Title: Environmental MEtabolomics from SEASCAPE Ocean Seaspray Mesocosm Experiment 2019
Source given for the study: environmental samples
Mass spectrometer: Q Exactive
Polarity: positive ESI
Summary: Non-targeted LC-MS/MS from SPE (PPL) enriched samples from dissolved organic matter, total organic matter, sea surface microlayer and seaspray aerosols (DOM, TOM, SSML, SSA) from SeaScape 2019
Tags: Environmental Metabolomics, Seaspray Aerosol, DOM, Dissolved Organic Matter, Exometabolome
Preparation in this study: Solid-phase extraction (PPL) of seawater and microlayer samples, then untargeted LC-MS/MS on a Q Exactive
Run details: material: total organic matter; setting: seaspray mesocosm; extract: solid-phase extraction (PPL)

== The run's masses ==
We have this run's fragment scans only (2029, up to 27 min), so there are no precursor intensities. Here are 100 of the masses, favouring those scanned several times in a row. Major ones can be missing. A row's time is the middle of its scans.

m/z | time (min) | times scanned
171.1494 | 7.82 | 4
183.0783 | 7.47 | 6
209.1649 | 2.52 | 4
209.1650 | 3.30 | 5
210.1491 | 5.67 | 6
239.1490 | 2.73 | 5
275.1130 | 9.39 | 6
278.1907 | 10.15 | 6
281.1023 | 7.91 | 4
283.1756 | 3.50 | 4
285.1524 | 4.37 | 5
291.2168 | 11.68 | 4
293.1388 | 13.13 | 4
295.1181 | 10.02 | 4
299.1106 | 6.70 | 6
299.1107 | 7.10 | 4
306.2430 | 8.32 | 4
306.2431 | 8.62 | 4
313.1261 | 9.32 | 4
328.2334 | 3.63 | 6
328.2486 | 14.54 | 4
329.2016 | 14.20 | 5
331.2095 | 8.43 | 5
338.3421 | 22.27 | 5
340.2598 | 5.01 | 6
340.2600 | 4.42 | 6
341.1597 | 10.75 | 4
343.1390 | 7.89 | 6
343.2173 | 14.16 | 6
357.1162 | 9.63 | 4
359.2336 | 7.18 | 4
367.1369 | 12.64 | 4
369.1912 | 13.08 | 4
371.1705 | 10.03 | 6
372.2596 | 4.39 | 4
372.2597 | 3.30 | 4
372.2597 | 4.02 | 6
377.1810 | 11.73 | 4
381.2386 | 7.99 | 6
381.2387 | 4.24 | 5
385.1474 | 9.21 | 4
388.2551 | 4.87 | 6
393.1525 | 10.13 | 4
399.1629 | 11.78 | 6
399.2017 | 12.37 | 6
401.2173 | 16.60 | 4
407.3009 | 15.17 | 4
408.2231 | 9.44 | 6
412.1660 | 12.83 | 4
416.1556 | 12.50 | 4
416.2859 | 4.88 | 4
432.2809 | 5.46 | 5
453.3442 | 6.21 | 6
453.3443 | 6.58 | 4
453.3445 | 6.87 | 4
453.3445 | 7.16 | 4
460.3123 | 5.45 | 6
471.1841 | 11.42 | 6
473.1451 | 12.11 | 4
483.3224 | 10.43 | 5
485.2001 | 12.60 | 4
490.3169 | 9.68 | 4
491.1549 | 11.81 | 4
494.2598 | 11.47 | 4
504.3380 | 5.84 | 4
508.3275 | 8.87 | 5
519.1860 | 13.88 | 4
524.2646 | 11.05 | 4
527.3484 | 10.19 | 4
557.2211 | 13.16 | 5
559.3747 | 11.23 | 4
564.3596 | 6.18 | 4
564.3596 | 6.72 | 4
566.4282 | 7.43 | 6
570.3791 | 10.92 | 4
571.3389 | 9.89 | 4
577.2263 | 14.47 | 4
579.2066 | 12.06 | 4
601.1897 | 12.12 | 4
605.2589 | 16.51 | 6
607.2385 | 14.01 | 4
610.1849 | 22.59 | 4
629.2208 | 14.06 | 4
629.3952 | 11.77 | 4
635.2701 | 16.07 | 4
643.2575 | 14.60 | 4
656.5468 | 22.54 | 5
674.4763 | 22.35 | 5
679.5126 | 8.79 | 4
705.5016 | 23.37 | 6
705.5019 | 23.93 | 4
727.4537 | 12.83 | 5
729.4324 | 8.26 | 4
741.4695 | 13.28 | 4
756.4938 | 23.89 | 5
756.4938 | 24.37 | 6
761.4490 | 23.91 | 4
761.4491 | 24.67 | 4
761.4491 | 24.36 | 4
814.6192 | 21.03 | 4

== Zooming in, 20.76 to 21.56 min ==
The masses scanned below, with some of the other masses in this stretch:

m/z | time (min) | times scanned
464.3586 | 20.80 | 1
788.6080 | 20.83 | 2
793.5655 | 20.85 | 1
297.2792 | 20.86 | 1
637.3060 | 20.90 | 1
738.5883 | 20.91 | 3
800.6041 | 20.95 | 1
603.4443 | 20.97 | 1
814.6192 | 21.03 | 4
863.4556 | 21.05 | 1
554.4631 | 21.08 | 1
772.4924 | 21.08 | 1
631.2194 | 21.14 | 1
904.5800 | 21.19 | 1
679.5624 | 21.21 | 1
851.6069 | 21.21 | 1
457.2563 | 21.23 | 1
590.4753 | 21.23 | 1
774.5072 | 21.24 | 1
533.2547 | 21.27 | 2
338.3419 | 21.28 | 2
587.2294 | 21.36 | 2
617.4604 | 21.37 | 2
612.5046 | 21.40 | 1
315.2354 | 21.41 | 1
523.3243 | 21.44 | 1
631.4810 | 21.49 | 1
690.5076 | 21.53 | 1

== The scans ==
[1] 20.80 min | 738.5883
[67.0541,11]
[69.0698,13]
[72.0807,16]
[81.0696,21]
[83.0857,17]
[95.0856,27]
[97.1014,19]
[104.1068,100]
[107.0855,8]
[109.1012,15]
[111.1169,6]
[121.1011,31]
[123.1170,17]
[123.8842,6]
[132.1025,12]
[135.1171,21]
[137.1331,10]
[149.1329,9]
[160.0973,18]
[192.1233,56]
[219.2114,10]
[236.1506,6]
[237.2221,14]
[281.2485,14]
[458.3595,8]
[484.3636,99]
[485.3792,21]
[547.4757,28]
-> Level 4: C43H79NO8 | [M+H]+.
Fragment ions:
- 67.0541: C5H7+
- 69.0698: C5H9+
- 72.0807: C4H10N+
- 81.0696: C6H9+
- 83.0857: C6H11+
- 95.0856: C7H11+
- 97.1014: C7H13+
- 104.1068: C5H14NO+
- 107.0855: C8H11+
- 109.1012: C8H13+
- 111.1169: C8H15+
- 121.1011: C9H13+
- 123.1170: C9H15+
- 132.1025: C6H14NO2+
- 135.1171: C10H15+
- 137.1331: C10H17+
- 149.1329: C11H17+
- 160.0973: C7H14NO3+
- 192.1233: C8H18NO4+
- 219.2114: C16H27+
- 237.2221: C16H29O+
- 281.2485: C18H33O2+
- 484.3636: C27H50NO6+

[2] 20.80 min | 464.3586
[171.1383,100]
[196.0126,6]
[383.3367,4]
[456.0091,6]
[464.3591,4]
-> Ion formula probably C24H50NO7+. Estimated probability 0.61.
Fragment ions:
- 171.1383: C10H19O2+
- 464.3591: C24H50NO7+ precursor

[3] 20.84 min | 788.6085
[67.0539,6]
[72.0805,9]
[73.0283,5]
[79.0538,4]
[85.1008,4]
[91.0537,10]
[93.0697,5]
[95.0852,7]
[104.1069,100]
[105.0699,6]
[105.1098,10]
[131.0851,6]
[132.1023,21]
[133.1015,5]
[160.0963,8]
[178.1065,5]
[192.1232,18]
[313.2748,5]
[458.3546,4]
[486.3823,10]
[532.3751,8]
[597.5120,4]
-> Ion formula probably C40H86NO13+. This scan alone may not settle the call. Estimated probability 0.79.
Fragment ions:
- 67.0539: C5H7+
- 73.0283: C3H5O2+
- 79.0538: C6H7+
- 85.1008: C6H13+
- 91.0537: C7H7+
- 93.0697: C7H9+
- 95.0852: C7H11+
- 105.0699: C8H9+
- 131.0851: C10H11+
- 133.1015: C10H13+
- 160.0963: C7H14NO3+
- 192.1232: C8H18NO4+
- 313.2748: C19H37O3+

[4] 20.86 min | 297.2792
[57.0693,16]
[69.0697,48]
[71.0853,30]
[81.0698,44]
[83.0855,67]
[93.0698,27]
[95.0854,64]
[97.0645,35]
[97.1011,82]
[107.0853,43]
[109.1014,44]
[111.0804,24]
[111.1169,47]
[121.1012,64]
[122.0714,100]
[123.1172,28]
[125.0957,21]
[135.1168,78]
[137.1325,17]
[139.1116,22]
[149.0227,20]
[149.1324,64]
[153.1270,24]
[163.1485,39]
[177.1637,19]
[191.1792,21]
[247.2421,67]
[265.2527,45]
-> Ion formula C19H37O2+; adduct and structure open. Estimated probability 1.00. Class: Fatty Acyls.
Fragment ions:
- 57.0693: C4H9+
- 69.0697: C5H9+
- 71.0853: C5H11+
- 81.0698: C6H9+
- 83.0855: C6H11+
- 93.0698: C7H9+
- 95.0854: C7H11+
- 97.0645: C6H9O+
- 97.1011: C7H13+
- 107.0853: C8H11+
- 109.1014: C8H13+ (C11H24O2 lost)
- 111.0804: C7H11O+ (C12H26O lost)
- 111.1169: C8H15+ (C11H22O2 lost)
- 121.1012: C9H13+
- 123.1172: C9H15+ (C10H22O2 lost)
- 125.0957: C8H13O+ (C11H24O lost)
- 135.1168: C10H15+
- 137.1325: C10H17+ (C9H20O2 lost)
- 139.1116: C9H15O+ (C10H22O lost)
- 149.1324: C11H17+
- 153.1270: C10H17O+ (C9H20O lost)
- 163.1485: C12H19+
- 247.2421: C18H31+
- 265.2527: C18H33O+ (CH4O lost)

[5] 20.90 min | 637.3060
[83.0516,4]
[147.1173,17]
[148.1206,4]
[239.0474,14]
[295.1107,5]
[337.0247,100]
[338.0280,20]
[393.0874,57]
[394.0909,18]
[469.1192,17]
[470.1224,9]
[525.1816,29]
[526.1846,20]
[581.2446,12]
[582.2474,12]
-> Ion formula probably C33H51O8P2+. Estimated probability 0.58.
Fragment ions:
- 147.1173: C11H15+
- 239.0474: C11H12O4P+
- 337.0247: C11H15O8P2+
- 393.0874: C15H23O8P2+
- 469.1192: C21H27O8P2+ (C12H24 lost)
- 525.1816: C25H35O8P2+ (C8H16 lost)
- 581.2446: C29H43O8P2+ (C4H8 lost)
Ranked candidates for C33H50O8P2 [M+H]+:
- CC(C)(C)c1ccc(OP2(=O)OCC3(CO2)COP(=O)(Oc2ccc(C(C)(C)C)cc2C(C)(C)C)OC3)c(C(C)(C)C)c1: 0.47
- something else: 0.53

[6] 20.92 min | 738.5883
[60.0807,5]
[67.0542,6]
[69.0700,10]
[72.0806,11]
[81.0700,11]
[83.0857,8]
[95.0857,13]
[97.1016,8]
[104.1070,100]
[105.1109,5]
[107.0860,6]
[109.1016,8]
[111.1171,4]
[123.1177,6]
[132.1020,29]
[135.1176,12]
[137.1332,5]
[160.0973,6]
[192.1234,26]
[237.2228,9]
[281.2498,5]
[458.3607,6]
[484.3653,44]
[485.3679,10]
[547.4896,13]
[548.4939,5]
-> By mass alone: 160.0973 C7H14NO3+, 132.1020 C6H14NO2+, 109.1016 C8H13+, 107.0860 C8H11+, 104.1070 C5H14NO+, 97.1016 C7H13+, 95.0857 C7H11+, 83.0857 C6H11+, 81.0700 C6H9+, 72.0806 C4H10N+, 69.0700 C5H9+, 67.0542 C5H7+, 60.0807 C3H10N+. Commonly read as 104.1070 (choline), though other structures fit.

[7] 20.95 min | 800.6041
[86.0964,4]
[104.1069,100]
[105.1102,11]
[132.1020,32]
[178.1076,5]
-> Ion formula probably C48H82NO8+.
Fragment ions:
- 86.0964: C5H12N+
- 104.1069: C5H14NO+
- 132.1020: C6H14NO2+
- 178.1076: C7H16NO4+

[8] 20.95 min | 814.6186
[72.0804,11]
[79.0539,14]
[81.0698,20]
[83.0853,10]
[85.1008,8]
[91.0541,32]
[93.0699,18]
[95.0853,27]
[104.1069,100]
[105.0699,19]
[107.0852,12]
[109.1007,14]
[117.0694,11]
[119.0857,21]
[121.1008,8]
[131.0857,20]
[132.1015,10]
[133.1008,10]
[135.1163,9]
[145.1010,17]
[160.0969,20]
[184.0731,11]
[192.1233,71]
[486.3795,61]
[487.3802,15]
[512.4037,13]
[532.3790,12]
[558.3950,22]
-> By mass alone: 160.0969 C7H14NO3+, 145.1010 C11H13+, 131.0857 C10H11+, 119.0857 C9H11+, 107.0852 C8H11+, 105.0699 C8H9+, 104.1069 C5H14NO+, 95.0853 C7H11+, 93.0699 C7H9+, 91.0541 C7H7+, 85.1008 C6H13+, 83.0853 C6H11+, 81.0698 C6H9+, 79.0539 C6H7+, 72.0804 C4H10N+. Commonly read as 104.1069 (choline), 91.0541 (benzyl or tropylium), though other structures fit.

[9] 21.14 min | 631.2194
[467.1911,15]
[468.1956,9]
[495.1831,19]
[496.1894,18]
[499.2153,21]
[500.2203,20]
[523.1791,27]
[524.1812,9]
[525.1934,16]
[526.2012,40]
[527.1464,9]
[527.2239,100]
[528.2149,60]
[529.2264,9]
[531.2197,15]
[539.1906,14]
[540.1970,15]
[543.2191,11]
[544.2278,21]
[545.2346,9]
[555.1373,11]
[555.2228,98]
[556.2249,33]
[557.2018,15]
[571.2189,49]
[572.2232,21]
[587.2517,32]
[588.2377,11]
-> Ion formula probably C36H31N4O7+. This scan alone may not settle the call.

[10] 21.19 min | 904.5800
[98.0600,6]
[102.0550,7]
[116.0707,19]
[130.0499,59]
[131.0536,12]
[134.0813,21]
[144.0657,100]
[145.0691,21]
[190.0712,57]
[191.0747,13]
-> By mass alone: 144.0657 C6H10NO3+, 134.0813 C5H12NO3+, 130.0499 C5H8NO3+, 116.0707 C5H10NO2+, 102.0550 C4H8NO2+, 98.0600 C5H8NO+.

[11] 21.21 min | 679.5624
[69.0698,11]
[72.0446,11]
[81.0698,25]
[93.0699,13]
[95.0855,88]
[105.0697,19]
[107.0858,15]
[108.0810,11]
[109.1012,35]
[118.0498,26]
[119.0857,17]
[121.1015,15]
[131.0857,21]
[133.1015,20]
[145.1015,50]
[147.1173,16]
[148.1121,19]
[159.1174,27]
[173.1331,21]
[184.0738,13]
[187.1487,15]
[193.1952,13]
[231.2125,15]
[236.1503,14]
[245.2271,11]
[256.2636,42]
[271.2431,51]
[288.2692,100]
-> By mass alone: 173.1331 C13H17+, 159.1174 C12H15+, 148.1121 C10H14N+, 147.1173 C11H15+, 145.1015 C11H13+, 133.1015 C10H13+, 131.0857 C10H11+, 121.1015 C9H13+, 119.0857 C9H11+, 118.0498 C4H8NO3+, 109.1012 C8H13+, 108.0810 C7H10N+, 107.0858 C8H11+, 105.0697 C8H9+, 95.0855 C7H11+, 93.0699 C7H9+, 81.0698 C6H9+, 72.0446 C3H6NO+, 69.0698 C5H9+.

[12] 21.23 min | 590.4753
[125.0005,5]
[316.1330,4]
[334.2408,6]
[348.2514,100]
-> Likely formula C34H65NO5 ([M+Na]+, ion C34H65NNaO5+). Estimated probability 0.92. Class: Carboxylic acids and derivatives. This scan alone may not settle the call.
Fragment ions:
- 348.2514: C19H35NNaO3+

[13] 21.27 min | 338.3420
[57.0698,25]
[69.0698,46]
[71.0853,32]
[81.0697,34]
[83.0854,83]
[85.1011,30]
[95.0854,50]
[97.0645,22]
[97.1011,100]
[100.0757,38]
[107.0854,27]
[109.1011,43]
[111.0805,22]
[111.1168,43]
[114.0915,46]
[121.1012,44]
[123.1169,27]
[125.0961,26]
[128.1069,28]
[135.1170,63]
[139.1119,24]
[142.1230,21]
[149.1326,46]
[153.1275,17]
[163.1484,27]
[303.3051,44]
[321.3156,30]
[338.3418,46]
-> FA 22:1 amide, C22H43NO, [M+H]+ (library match).
Fragment ions:
- 57.0698: C4H9+
- 69.0698: C5H9+
- 71.0853: C5H11+
- 81.0697: C6H9+
- 83.0854: C6H11+
- 85.1011: C6H13+
- 95.0854: C7H11+
- 97.0645: C6H9O+
- 97.1011: C7H13+
- 100.0757: C5H10NO+
- 107.0854: C8H11+
- 109.1011: C8H13+
- 111.0805: C7H11O+
- 111.1168: C8H15+
- 114.0915: C6H12NO+
- 121.1012: C9H13+
- 123.1169: C9H15+
- 125.0961: C8H13O+
- 128.1069: C7H14NO+
- 135.1170: C10H15+
- 139.1119: C9H15O+ (C13H29N lost)
- 142.1230: C8H16NO+ (C14H28 lost)
- 149.1326: C11H17+
- 153.1275: C10H17O+ (C12H27N lost)
- 163.1484: C12H19+
- 303.3051: C22H39+ (H2O + NH3 lost)
- 321.3156: C22H41O+ (NH3 lost)
- 338.3418: C22H44NO+ precursor

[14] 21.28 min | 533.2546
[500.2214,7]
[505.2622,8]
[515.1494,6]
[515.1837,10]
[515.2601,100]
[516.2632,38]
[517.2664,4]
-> Ion formula probably C33H33N4O3+. This scan alone may not settle the call. Much of the strong signal is not assigned to this ion.

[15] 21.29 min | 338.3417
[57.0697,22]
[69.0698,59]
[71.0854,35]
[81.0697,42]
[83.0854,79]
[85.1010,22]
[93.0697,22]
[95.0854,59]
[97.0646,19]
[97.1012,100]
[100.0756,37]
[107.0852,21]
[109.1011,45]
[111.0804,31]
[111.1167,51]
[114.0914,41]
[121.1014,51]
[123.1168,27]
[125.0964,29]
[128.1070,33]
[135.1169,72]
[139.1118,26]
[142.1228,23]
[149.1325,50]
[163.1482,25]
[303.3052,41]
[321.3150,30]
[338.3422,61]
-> Likely formula C22H43NO ([M+H]+, ion C22H44NO+). Estimated probability 0.96. Class: Fatty Acyls.
Fragment ions:
- 57.0697: C4H9+
- 69.0698: C5H9+
- 71.0854: C5H11+
- 81.0697: C6H9+
- 83.0854: C6H11+
- 85.1010: C6H13+
- 93.0697: C7H9+
- 95.0854: C7H11+
- 97.0646: C6H9O+
- 97.1012: C7H13+
- 100.0756: C5H10NO+
- 107.0852: C8H11+
- 109.1011: C8H13+
- 111.0804: C7H11O+
- 111.1167: C8H15+
- 114.0914: C6H12NO+
- 121.1014: C9H13+
- 123.1168: C9H15+
- 125.0964: C8H13O+
- 128.1070: C7H14NO+
- 135.1169: C10H15+
- 139.1118: C9H15O+ (C13H29N lost)
- 142.1228: C8H16NO+ (C14H28 lost)
- 149.1325: C11H17+
- 163.1482: C12H19+
- 303.3052: C22H39+ (H2O + NH3 lost)
- 321.3150: C22H41O+ (NH3 lost)
- 338.3422: C22H44NO+ precursor

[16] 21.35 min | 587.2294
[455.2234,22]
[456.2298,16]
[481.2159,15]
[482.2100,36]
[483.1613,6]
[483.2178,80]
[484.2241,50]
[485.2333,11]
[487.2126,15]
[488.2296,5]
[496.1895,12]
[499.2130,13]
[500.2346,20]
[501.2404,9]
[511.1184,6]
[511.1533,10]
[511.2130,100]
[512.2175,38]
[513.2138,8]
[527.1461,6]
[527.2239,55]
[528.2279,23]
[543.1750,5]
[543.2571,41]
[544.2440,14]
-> Ion formula probably C35H31N4O5+. Estimated probability 0.51.
Fragment ions:
- 481.2159: C33H27N3O+•
- 483.1613: C34H19N4+
- 485.2333: C32H29N4O+ (C3H2O4 lost)
- 487.2126: C31H27N4O2+ (C4H4O3 lost)
- 496.1895: C32H24N4O2+•
- 499.2130: C32H27N4O2+ (C3H4O3 lost)
- 500.2346: C33H30N3O2+ (C2HNO3 lost)
- 511.2130: C33H27N4O2+ (C2H4O3 lost)

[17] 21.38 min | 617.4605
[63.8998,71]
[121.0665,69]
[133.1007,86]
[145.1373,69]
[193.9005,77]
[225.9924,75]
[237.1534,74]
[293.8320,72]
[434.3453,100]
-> Ion formula C32H66NaO9+; adduct and structure open. This ion alone may not settle the call.

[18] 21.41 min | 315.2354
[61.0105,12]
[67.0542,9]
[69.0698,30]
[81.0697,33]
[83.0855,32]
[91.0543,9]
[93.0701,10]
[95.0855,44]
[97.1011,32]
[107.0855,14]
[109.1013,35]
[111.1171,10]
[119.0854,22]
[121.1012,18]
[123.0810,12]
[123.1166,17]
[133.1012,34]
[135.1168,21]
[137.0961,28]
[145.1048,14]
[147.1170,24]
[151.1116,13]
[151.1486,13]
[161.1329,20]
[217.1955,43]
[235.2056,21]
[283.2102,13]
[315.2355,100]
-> Neutral losses: CH4O to 283.2102. Tentative formulas, best first: C18H35O2S+, score 0.88. Under C18H35O2S+: assigned ions: 283.2102 C17H31OS+, 235.2056 C16H27O+, 217.1955 C16H25+, 161.1329 C12H17+, 151.1486 C11H19+, 151.1116 C10H15O+, 147.1170 C11H15+, 145.1048 C8H17S+, 137.0961 C9H13O+, 135.1168 C10H15+, 133.1012 C10H13+, 123.1166 C9H15+, 123.0810 C8H11O+, 121.1012 C9H13+, 119.0854 C9H11+, 111.1171 C8H15+, 109.1013 C8H13+, 107.0855 C8H11+, 97.1011 C7H13+, 95.0855 C7H11+, 93.0701 C7H9+, 91.0543 C7H7+, 83.0855 C6H11+, 81.0697 C6H9+, 69.0698 C5H9+, 67.0542 C5H7+, 61.0105 C2H5S+.

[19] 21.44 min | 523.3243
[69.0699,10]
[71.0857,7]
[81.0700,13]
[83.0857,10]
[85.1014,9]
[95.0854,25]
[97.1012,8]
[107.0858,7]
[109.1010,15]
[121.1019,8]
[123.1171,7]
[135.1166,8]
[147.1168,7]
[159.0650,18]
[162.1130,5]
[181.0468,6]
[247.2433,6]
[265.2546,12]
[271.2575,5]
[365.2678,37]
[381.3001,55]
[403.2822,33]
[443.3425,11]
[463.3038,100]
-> Likely formula C27H48O8 ([M+Na]+, ion C27H48NaO8+). Estimated probability 0.96.
Fragment ions:
- 69.0699: C5H9+
- 71.0857: C5H11+
- 81.0700: C6H9+
- 83.0857: C6H11+
- 85.1014: C6H13+
- 95.0854: C7H11+
- 97.1012: C7H13+
- 107.0858: C8H11+
- 109.1010: C8H13+
- 121.1019: C9H13+
- 123.1171: C9H15+
- 135.1166: C10H15+
- 147.1168: C11H15+
- 159.0650: C7H11O4+
- 181.0468: C7H10NaO4+
- 381.3001: C23H41O4+ (C4H7NaO4 lost)
- 403.2822: C23H40NaO4+ (C4H8O4 lost)
- 463.3038: C25H44NaO6+ (C2H4O2 lost)

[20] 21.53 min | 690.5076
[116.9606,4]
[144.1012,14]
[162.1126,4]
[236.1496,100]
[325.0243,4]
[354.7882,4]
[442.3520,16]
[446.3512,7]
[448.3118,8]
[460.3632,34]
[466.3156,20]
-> Ion formula C37H73NO8P+; adduct and structure open. Estimated probability 0.94. Class: Glycerophospholipids. This scan alone may not settle the call.
Fragment ions:
- 144.1012: C7H14NO2+
- 162.1126: C7H16NO3+
- 236.1496: C10H22NO5+
- 442.3520: C25H48NO5+

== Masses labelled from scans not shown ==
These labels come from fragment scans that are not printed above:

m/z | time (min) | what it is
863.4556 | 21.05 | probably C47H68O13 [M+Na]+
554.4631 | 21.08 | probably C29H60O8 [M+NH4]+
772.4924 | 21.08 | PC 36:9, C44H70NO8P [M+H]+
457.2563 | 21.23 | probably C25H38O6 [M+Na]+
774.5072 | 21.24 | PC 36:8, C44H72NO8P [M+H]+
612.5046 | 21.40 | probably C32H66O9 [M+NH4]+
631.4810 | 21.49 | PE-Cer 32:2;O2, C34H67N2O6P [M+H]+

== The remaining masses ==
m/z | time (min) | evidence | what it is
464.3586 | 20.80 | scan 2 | tentatively C24H50NO7+
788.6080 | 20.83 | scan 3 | tentatively C40H86NO13+
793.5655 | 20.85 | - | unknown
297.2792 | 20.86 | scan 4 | C19H37O2+
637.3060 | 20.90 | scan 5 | tentatively C33H51O8P2+
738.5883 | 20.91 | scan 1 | probably C43H79NO8 [M+H]+
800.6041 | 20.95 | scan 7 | tentatively C48H82NO8+
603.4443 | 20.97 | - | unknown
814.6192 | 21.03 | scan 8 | unknown
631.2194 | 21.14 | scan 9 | tentatively C36H31N4O7+
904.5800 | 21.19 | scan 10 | unknown
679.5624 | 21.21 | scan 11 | unknown
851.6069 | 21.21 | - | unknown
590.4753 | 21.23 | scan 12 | probably C34H65NO5 [M+Na]+
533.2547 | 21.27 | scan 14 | tentatively C33H33N4O3+ (the spectrum may be mixed)
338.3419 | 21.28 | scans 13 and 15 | putatively FA 22:1 amide, C22H43NO [M+H]+, usually a lab contaminant
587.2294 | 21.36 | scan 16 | tentatively C35H31N4O5+
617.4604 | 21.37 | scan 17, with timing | probably [M+Na]+ of the molecule that gives 612.5046 (C32H66O9)
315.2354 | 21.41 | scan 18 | unknown
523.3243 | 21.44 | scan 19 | probably C27H48O8 [M+Na]+
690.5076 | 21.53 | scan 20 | probably C37H73NO8P+

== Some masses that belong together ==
- At 21.40 min, 2 masses probably come from one molecule, C32H66O9: 612.5046 [M+NH4]+ and 617.4604 [M+Na]+.